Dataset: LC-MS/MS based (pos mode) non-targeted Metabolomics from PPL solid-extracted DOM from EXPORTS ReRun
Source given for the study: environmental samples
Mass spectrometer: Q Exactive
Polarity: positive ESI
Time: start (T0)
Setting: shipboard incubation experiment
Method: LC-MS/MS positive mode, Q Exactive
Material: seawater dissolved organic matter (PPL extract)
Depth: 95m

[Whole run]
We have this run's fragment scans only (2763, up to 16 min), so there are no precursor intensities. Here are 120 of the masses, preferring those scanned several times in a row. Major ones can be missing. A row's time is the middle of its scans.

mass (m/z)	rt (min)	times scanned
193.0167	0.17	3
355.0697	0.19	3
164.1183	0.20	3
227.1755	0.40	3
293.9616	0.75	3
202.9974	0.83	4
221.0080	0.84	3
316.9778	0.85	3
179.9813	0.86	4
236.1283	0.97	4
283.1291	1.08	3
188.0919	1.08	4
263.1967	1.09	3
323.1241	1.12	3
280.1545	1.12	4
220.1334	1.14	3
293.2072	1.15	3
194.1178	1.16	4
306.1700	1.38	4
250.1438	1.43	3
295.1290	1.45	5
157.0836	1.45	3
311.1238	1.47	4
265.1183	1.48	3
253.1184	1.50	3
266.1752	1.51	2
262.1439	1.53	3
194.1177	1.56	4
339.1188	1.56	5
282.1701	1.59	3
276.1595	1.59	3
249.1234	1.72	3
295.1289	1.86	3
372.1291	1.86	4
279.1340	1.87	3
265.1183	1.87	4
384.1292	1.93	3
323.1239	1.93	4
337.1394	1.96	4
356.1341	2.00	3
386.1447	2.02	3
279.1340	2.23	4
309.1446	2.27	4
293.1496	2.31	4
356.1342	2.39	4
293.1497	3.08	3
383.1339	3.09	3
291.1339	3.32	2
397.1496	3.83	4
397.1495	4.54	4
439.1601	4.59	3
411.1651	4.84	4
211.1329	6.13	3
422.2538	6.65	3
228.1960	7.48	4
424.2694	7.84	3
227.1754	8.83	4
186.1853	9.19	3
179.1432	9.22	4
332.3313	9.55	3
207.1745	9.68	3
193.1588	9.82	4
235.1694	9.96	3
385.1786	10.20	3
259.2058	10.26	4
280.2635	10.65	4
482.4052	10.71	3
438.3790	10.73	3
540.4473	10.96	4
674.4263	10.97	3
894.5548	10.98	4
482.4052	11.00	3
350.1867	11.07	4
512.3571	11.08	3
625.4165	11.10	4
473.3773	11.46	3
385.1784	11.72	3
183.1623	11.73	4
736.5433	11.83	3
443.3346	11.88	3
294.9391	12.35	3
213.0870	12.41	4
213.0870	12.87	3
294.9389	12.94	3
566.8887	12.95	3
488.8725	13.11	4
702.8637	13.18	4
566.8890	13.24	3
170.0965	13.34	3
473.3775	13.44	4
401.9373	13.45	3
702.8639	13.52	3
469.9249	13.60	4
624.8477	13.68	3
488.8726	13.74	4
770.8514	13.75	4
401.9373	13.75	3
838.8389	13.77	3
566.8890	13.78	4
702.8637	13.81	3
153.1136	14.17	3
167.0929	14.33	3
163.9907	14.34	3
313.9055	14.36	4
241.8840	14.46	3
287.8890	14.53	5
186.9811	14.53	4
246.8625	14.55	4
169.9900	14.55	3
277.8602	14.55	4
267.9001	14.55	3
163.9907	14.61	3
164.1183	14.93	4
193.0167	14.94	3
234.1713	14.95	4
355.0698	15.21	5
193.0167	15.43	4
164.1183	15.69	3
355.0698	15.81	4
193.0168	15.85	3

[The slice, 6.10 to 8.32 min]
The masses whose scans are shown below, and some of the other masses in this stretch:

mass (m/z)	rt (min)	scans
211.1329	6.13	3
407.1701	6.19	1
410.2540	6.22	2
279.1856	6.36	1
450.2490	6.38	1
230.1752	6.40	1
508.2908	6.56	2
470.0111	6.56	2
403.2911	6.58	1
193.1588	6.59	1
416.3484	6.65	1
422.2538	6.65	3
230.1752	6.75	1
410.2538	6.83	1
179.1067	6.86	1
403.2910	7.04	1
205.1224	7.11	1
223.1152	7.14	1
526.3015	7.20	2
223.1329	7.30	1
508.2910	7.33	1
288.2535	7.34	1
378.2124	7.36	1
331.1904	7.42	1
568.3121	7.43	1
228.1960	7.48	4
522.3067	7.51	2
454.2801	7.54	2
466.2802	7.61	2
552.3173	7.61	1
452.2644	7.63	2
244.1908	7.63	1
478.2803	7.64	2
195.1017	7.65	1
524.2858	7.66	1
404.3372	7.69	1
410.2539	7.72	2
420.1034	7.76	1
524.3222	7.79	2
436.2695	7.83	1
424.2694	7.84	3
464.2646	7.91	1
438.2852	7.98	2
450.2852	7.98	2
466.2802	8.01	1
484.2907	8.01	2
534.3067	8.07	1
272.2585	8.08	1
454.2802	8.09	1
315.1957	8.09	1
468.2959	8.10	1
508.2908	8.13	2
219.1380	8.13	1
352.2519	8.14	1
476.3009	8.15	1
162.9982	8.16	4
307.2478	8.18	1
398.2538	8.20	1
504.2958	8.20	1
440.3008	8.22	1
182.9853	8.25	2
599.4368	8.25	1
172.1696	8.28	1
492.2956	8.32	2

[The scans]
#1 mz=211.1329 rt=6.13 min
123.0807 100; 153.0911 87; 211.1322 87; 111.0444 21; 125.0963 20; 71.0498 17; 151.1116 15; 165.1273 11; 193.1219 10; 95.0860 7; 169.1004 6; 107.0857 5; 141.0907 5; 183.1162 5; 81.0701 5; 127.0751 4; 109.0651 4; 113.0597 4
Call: Ion formula C12H19O3+; adduct and structure open. Confidence 1.00.
Peak formulas, by exact mass: m/z 211.1322 C12H19O3+ (precursor); m/z 193.1219 C12H17O2+ loss of H2O; m/z 165.1273 C11H17O+ loss of CH2O2; m/z 153.0911 C9H13O2+ loss of C3H6O; m/z 151.1116 C10H15O+ loss of C2H4O2; m/z 141.0907 C8H13O2+ loss of C4H6O; m/z 127.0751 C7H11O2+ loss of C5H8O; m/z 125.0963 C8H13O+ loss of C4H6O2; m/z 123.0807 C8H11O+ loss of C4H8O2; m/z 111.0444 C6H7O2+ loss of C6H12O; m/z 109.0651 C7H9O+ loss of C5H10O2; m/z 107.0857 C8H11+ loss of C4H8O3; m/z 95.0860 C7H11+ loss of C5H8O3; m/z 81.0701 C6H9+ loss of C6H10O3; m/z 71.0498 C4H7O+ loss of C8H12O2

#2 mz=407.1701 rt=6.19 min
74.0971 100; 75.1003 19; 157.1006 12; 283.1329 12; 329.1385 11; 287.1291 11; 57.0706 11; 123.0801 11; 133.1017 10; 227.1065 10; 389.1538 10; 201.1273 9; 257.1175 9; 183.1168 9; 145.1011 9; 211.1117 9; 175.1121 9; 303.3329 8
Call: Tentative composition C21H27O8+. Some main peaks are unassigned, so the spectrum may be mixed.

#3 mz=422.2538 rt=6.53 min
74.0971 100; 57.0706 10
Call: Ion formula C23H36NO6+; adduct and structure open. Confidence 0.92.
Peak formulas, by exact mass: m/z 74.0971 C4H12N+; m/z 57.0706 C4H9+

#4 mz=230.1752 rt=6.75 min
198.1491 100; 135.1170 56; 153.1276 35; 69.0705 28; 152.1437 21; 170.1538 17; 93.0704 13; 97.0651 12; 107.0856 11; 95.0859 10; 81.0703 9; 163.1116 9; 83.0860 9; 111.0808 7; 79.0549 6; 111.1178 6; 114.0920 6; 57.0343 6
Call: C12H24NO3+; most likely C12H23NO3 as [M+H]+. No structure assigned. Confidence 0.98. Likely class: Fatty Acyls.
Peak formulas, by exact mass: m/z 198.1491 C11H20NO2+ loss of CH4O; m/z 170.1538 C10H20NO+ loss of C2H4O2; m/z 163.1116 C11H15O+; m/z 153.1276 C10H17O+ loss of C2H7NO2; m/z 152.1437 C10H18N+ loss of C2H6O3; m/z 135.1170 C10H15+; m/z 114.0920 C6H12NO+ loss of C6H12O2; m/z 111.1178 C8H15+ loss of C4H9NO3; m/z 111.0808 C7H11O+ loss of C5H13NO2; m/z 107.0856 C8H11+; m/z 97.0651 C6H9O+ loss of C6H15NO2; m/z 95.0859 C7H11+ loss of C5H13NO3; m/z 93.0704 C7H9+; m/z 83.0860 C6H11+ loss of C6H13NO3; m/z 81.0703 C6H9+ loss of C6H15NO3; m/z 79.0549 C6H7+; m/z 69.0705 C5H9+ loss of C7H15NO3; m/z 57.0343 C3H5O+ loss of C9H19NO2

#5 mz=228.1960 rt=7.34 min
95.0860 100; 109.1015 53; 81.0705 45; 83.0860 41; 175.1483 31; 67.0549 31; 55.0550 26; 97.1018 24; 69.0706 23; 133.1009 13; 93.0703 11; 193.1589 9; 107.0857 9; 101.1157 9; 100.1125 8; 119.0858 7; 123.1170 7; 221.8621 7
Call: Ion formula C13H26NO2+; adduct and structure open. Confidence 1.00.
Peak formulas, by exact mass: m/z 193.1589 C13H21O+ loss of H2O + NH3; m/z 175.1483 C13H19+ loss of 2 H2O + NH3; m/z 133.1009 C10H13+; m/z 123.1170 C9H15+ loss of C4H11NO2; m/z 119.0858 C9H11+; m/z 109.1015 C8H13+ loss of C5H13NO2; m/z 107.0857 C8H11+; m/z 100.1125 C6H14N+ loss of C7H12O2; m/z 97.1018 C7H13+ loss of C6H13NO2; m/z 95.0860 C7H11+ loss of C6H15NO2; m/z 93.0703 C7H9+; m/z 83.0860 C6H11+ loss of C7H15NO2; m/z 81.0705 C6H9+ loss of C7H17NO2; m/z 69.0706 C5H9+ loss of C8H17NO2; m/z 67.0549 C5H7+ loss of C8H19NO2; m/z 55.0550 C4H7+ loss of C9H19NO2

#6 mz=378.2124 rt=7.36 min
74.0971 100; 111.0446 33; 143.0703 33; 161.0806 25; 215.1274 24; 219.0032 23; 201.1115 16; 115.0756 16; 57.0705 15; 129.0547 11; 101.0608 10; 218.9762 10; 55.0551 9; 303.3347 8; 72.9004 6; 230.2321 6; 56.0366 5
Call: Tentative composition C17H32NO8+. Confidence 0.83.
Peak formulas, by exact mass: m/z 215.1274 C11H19O4+ loss of C6H13NO4; m/z 161.0806 C7H13O4+; m/z 143.0703 C7H11O3+; m/z 129.0547 C6H9O3+; m/z 115.0756 C6H11O2+; m/z 111.0446 C6H7O2+; m/z 101.0608 C5H9O2+; m/z 57.0705 C4H9+; m/z 55.0551 C4H7+

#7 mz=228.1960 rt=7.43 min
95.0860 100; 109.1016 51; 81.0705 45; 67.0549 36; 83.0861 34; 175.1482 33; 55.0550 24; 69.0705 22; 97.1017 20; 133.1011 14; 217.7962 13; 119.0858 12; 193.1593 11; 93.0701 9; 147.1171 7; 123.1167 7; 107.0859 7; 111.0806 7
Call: Ion formula C13H26NO2+; adduct and structure open. Confidence 0.99.
Peak formulas, by exact mass: m/z 193.1593 C13H21O+ loss of H2O + NH3; m/z 175.1482 C13H19+ loss of 2 H2O + NH3; m/z 147.1171 C11H15+; m/z 133.1011 C10H13+; m/z 123.1167 C9H15+ loss of C4H11NO2; m/z 119.0858 C9H11+; m/z 111.0806 C7H11O+ loss of C6H15NO; m/z 109.1016 C8H13+ loss of C5H13NO2; m/z 107.0859 C8H11+; m/z 97.1017 C7H13+ loss of C6H13NO2; m/z 95.0860 C7H11+ loss of C6H15NO2; m/z 93.0701 C7H9+; m/z 83.0861 C6H11+ loss of C7H15NO2; m/z 81.0705 C6H9+ loss of C7H17NO2; m/z 69.0705 C5H9+ loss of C8H17NO2; m/z 67.0549 C5H7+ loss of C8H19NO2; m/z 55.0550 C4H7+ loss of C9H19NO2

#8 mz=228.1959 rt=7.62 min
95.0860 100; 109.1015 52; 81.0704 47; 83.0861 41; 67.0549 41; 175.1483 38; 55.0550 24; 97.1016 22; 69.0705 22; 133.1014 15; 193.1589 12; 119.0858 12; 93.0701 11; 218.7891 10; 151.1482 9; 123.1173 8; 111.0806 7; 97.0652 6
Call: Ion formula C13H26NO2+; adduct and structure open. Confidence 1.00. Likely class: Fatty Acyls.
Peak formulas, by exact mass: m/z 193.1589 C13H21O+ loss of H2O + NH3; m/z 175.1483 C13H19+ loss of 2 H2O + NH3; m/z 151.1482 C11H19+ loss of C2H7NO2; m/z 133.1014 C10H13+; m/z 123.1173 C9H15+ loss of C4H11NO2; m/z 119.0858 C9H11+; m/z 111.0806 C7H11O+ loss of C6H15NO; m/z 109.1015 C8H13+ loss of C5H13NO2; m/z 97.1016 C7H13+ loss of C6H13NO2; m/z 97.0652 C6H9O+ loss of C7H17NO; m/z 95.0860 C7H11+ loss of C6H15NO2; m/z 93.0701 C7H9+; m/z 83.0861 C6H11+ loss of C7H15NO2; m/z 81.0704 C6H9+ loss of C7H17NO2; m/z 69.0705 C5H9+ loss of C8H17NO2; m/z 67.0549 C5H7+ loss of C8H19NO2; m/z 55.0550 C4H7+ loss of C9H19NO2

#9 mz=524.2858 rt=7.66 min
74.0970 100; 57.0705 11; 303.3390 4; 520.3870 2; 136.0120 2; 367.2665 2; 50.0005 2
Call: By mass alone: 74.0970 C4H12N+, 57.0705 C4H9+.

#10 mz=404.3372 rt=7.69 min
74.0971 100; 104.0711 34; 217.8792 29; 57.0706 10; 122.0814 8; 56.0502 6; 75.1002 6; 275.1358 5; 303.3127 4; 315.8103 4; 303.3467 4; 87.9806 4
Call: Tentative composition C22H46NO5+. Confidence 0.83.
Peak formulas, by exact mass: m/z 122.0814 C4H12NO3+; m/z 104.0711 C4H10NO2+; m/z 74.0971 C4H12N+; m/z 57.0706 C4H9+; m/z 56.0502 C3H6N+

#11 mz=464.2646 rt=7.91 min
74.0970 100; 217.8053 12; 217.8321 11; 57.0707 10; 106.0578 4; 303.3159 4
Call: By mass alone: 74.0970 C4H12N+. Candidate ion formulas, none certain: C25H38NO7+, score 0.19.

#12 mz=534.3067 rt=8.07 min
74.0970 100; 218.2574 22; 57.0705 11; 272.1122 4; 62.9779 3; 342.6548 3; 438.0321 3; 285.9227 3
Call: By mass alone: 74.0970 C4H12N+. Candidate ion formulas, none certain: C29H44NO8+, score 0.18.

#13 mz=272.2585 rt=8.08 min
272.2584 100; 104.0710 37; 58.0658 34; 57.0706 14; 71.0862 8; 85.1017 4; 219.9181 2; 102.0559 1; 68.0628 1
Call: Likely 2-(Dodecyldimethylammonio)acetate, CCCCCCCCCCCC[N+](C)(C)CC(=O)[O-] or a close isomer (C16H33NO2, [M+H]+). Confidence 0.82. Likely class: Carboxylic acids and derivatives.
Peak formulas, by exact mass: m/z 272.2584 C16H34NO2+ (precursor); m/z 104.0710 C4H10NO2+ loss of C12H24; m/z 85.1017 C6H13+ loss of C10H21NO2; m/z 71.0862 C5H11+; m/z 58.0658 C3H8N+; m/z 57.0706 C4H9+

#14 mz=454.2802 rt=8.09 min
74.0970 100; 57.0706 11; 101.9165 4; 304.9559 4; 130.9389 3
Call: Tentative composition C24H40NO7+. Confidence 0.71.
Peak formulas, by exact mass: m/z 74.0970 C4H12N+; m/z 57.0706 C4H9+

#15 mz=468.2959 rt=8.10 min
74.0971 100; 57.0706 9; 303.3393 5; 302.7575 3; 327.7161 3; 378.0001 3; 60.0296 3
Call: By mass alone: 74.0971 C4H12N+. Candidate ion formulas, none certain: C25H42NO7+, score 0.27.

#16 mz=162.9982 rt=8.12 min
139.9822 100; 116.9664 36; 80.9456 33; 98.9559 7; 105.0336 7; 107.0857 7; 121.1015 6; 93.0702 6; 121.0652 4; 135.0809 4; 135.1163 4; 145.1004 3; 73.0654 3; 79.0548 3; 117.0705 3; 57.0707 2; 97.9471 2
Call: Reads as inorganic or metal-containing ion. Confidence 0.80.

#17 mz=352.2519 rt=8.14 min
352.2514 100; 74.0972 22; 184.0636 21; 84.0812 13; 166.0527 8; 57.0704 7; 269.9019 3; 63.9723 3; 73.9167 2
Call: Ion formula C17H38NO4S+; adduct and structure open. Confidence 0.99.
Peak formulas, by exact mass: m/z 352.2514 C17H38NO4S+ (precursor); m/z 184.0636 C5H14NO4S+ loss of C12H24; m/z 166.0527 C5H12NO3S+ loss of C12H26O; m/z 84.0812 C5H10N+; m/z 74.0972 C4H12N+; m/z 57.0704 C4H9+

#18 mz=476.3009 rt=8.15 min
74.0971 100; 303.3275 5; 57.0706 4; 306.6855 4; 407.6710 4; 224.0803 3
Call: Tentative composition C27H42NO6+. A better scan would help confirm this. Confidence 0.79.
Peak formulas, by exact mass: m/z 74.0971 C4H12N+; m/z 57.0706 C4H9+

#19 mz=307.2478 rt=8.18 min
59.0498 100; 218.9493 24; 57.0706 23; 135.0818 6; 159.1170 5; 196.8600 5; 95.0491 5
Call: Tentative composition C16H35O5+. Confidence 0.73.
Peak formulas, by exact mass: m/z 159.1170 C12H15+; m/z 95.0491 C6H7O+; m/z 59.0498 C3H7O+; m/z 57.0706 C4H9+
Ranked candidates for C16H34O5 [M+H]+: 2-[2-[2-(2-butoxypropoxy)propoxy]propoxy]propan-1-ol, CCCCOC(C)COC(C)COC(C)COC(C)CO (0.20); 2-[2-[2-(2-butan-2-yloxypropoxy)propoxy]propoxy]propan-1-ol, CCC(C)OC(C)COC(C)COC(C)COC(C)CO (0.04); CC(C)COC(C)COC(C)COC(C)COC(C)CO (0.04); something else (0.72)

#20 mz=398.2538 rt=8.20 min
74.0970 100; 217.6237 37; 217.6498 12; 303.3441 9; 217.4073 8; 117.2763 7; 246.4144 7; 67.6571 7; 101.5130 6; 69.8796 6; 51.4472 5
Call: Tentative composition C21H36NO6+. Confidence 0.88.
Peak formulas, by exact mass: m/z 74.0970 C4H12N+

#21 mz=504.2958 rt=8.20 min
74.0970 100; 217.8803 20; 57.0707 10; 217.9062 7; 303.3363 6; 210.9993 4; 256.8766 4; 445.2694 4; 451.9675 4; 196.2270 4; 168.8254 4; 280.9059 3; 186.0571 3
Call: Tentative composition C28H42NO7+. Another ion of the same compound would help confirm this. Confidence 0.87.
Peak formulas, by exact mass: m/z 74.0970 C4H12N+; m/z 57.0707 C4H9+

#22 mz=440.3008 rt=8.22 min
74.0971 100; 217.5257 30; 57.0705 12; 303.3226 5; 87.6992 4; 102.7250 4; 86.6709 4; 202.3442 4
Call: Tentative composition C24H42NO6+. Confidence 0.57.
Peak formulas, by exact mass: m/z 74.0971 C4H12N+; m/z 57.0705 C4H9+

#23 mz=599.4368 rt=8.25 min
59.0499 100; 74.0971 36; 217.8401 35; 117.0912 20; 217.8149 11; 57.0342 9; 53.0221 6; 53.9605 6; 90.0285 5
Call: Tentatively PPG (10), CC(O)COC(C)COC(C)COC(C)COC(C)COC(C)COC(C)COC(C)COC(C)COC(C)CO or a related isomer (C30H62O11, [M+H]+). Another ion of the same compound would help confirm this. Confidence 0.50.
Peak formulas, by exact mass: m/z 117.0912 C6H13O2+; m/z 59.0499 C3H7O+; m/z 57.0342 C3H5O+

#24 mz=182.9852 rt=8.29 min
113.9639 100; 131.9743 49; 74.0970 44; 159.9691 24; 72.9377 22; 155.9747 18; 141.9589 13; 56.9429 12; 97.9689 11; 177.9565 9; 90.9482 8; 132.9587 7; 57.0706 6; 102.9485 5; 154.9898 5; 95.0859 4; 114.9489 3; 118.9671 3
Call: Reads as inorganic or metal-containing ion. Confidence 0.80.

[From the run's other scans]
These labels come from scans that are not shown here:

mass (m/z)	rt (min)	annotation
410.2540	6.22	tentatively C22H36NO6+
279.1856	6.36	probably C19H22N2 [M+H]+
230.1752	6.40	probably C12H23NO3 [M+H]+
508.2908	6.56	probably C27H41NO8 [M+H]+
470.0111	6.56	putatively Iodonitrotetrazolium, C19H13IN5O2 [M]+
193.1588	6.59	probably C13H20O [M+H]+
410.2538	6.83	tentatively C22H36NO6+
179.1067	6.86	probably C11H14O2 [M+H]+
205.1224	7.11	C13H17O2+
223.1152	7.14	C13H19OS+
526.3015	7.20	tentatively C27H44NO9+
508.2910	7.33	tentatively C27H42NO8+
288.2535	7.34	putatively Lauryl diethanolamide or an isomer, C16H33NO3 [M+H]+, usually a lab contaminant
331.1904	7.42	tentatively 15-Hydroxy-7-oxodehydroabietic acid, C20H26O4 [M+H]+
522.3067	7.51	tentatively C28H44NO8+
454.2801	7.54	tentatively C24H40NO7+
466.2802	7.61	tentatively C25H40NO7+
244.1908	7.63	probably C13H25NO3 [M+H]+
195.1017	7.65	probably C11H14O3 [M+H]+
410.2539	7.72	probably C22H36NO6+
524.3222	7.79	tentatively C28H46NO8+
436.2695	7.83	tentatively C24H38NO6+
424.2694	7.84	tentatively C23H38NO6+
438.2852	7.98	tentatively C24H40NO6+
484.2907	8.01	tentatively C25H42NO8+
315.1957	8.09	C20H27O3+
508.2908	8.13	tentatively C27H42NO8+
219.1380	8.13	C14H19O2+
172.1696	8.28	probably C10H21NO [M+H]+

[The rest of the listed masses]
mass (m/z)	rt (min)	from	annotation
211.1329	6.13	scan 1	C12H19O3+
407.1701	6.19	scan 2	tentatively C21H27O8+ (the spectrum may be mixed)
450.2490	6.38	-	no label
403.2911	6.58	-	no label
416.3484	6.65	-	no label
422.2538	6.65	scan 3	C23H36NO6+
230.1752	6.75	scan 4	probably C12H23NO3 [M+H]+
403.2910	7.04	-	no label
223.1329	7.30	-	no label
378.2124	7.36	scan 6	tentatively C17H32NO8+
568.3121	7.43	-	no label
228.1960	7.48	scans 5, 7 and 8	C13H26NO2+
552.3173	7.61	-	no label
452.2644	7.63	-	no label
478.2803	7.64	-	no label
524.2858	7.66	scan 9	no label
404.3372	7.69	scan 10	tentatively C22H46NO5+
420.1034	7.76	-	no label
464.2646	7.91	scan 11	no label
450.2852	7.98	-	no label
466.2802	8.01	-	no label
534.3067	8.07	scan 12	no label
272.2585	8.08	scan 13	likely 2-(Dodecyldimethylammonio)acetate or an isomer, C16H33NO2 [M+H]+, usually a lab contaminant
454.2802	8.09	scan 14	tentatively C24H40NO7+
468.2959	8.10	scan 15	no label
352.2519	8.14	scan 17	C17H38NO4S+
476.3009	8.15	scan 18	tentatively C27H42NO6+
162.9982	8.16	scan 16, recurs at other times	probably an inorganic or metal-containing ion (perhaps background, or a peak's tail)
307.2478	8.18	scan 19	tentatively C16H35O5+
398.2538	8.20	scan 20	tentatively C21H36NO6+
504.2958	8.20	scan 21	tentatively C28H42NO7+
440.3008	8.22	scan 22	tentatively C24H42NO6+
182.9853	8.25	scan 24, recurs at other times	probably an inorganic or metal-containing ion (perhaps background, or a peak's tail)
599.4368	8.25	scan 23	tentatively PPG (10) or an isomer, C30H62O11 [M+H]+, usually a lab contaminant
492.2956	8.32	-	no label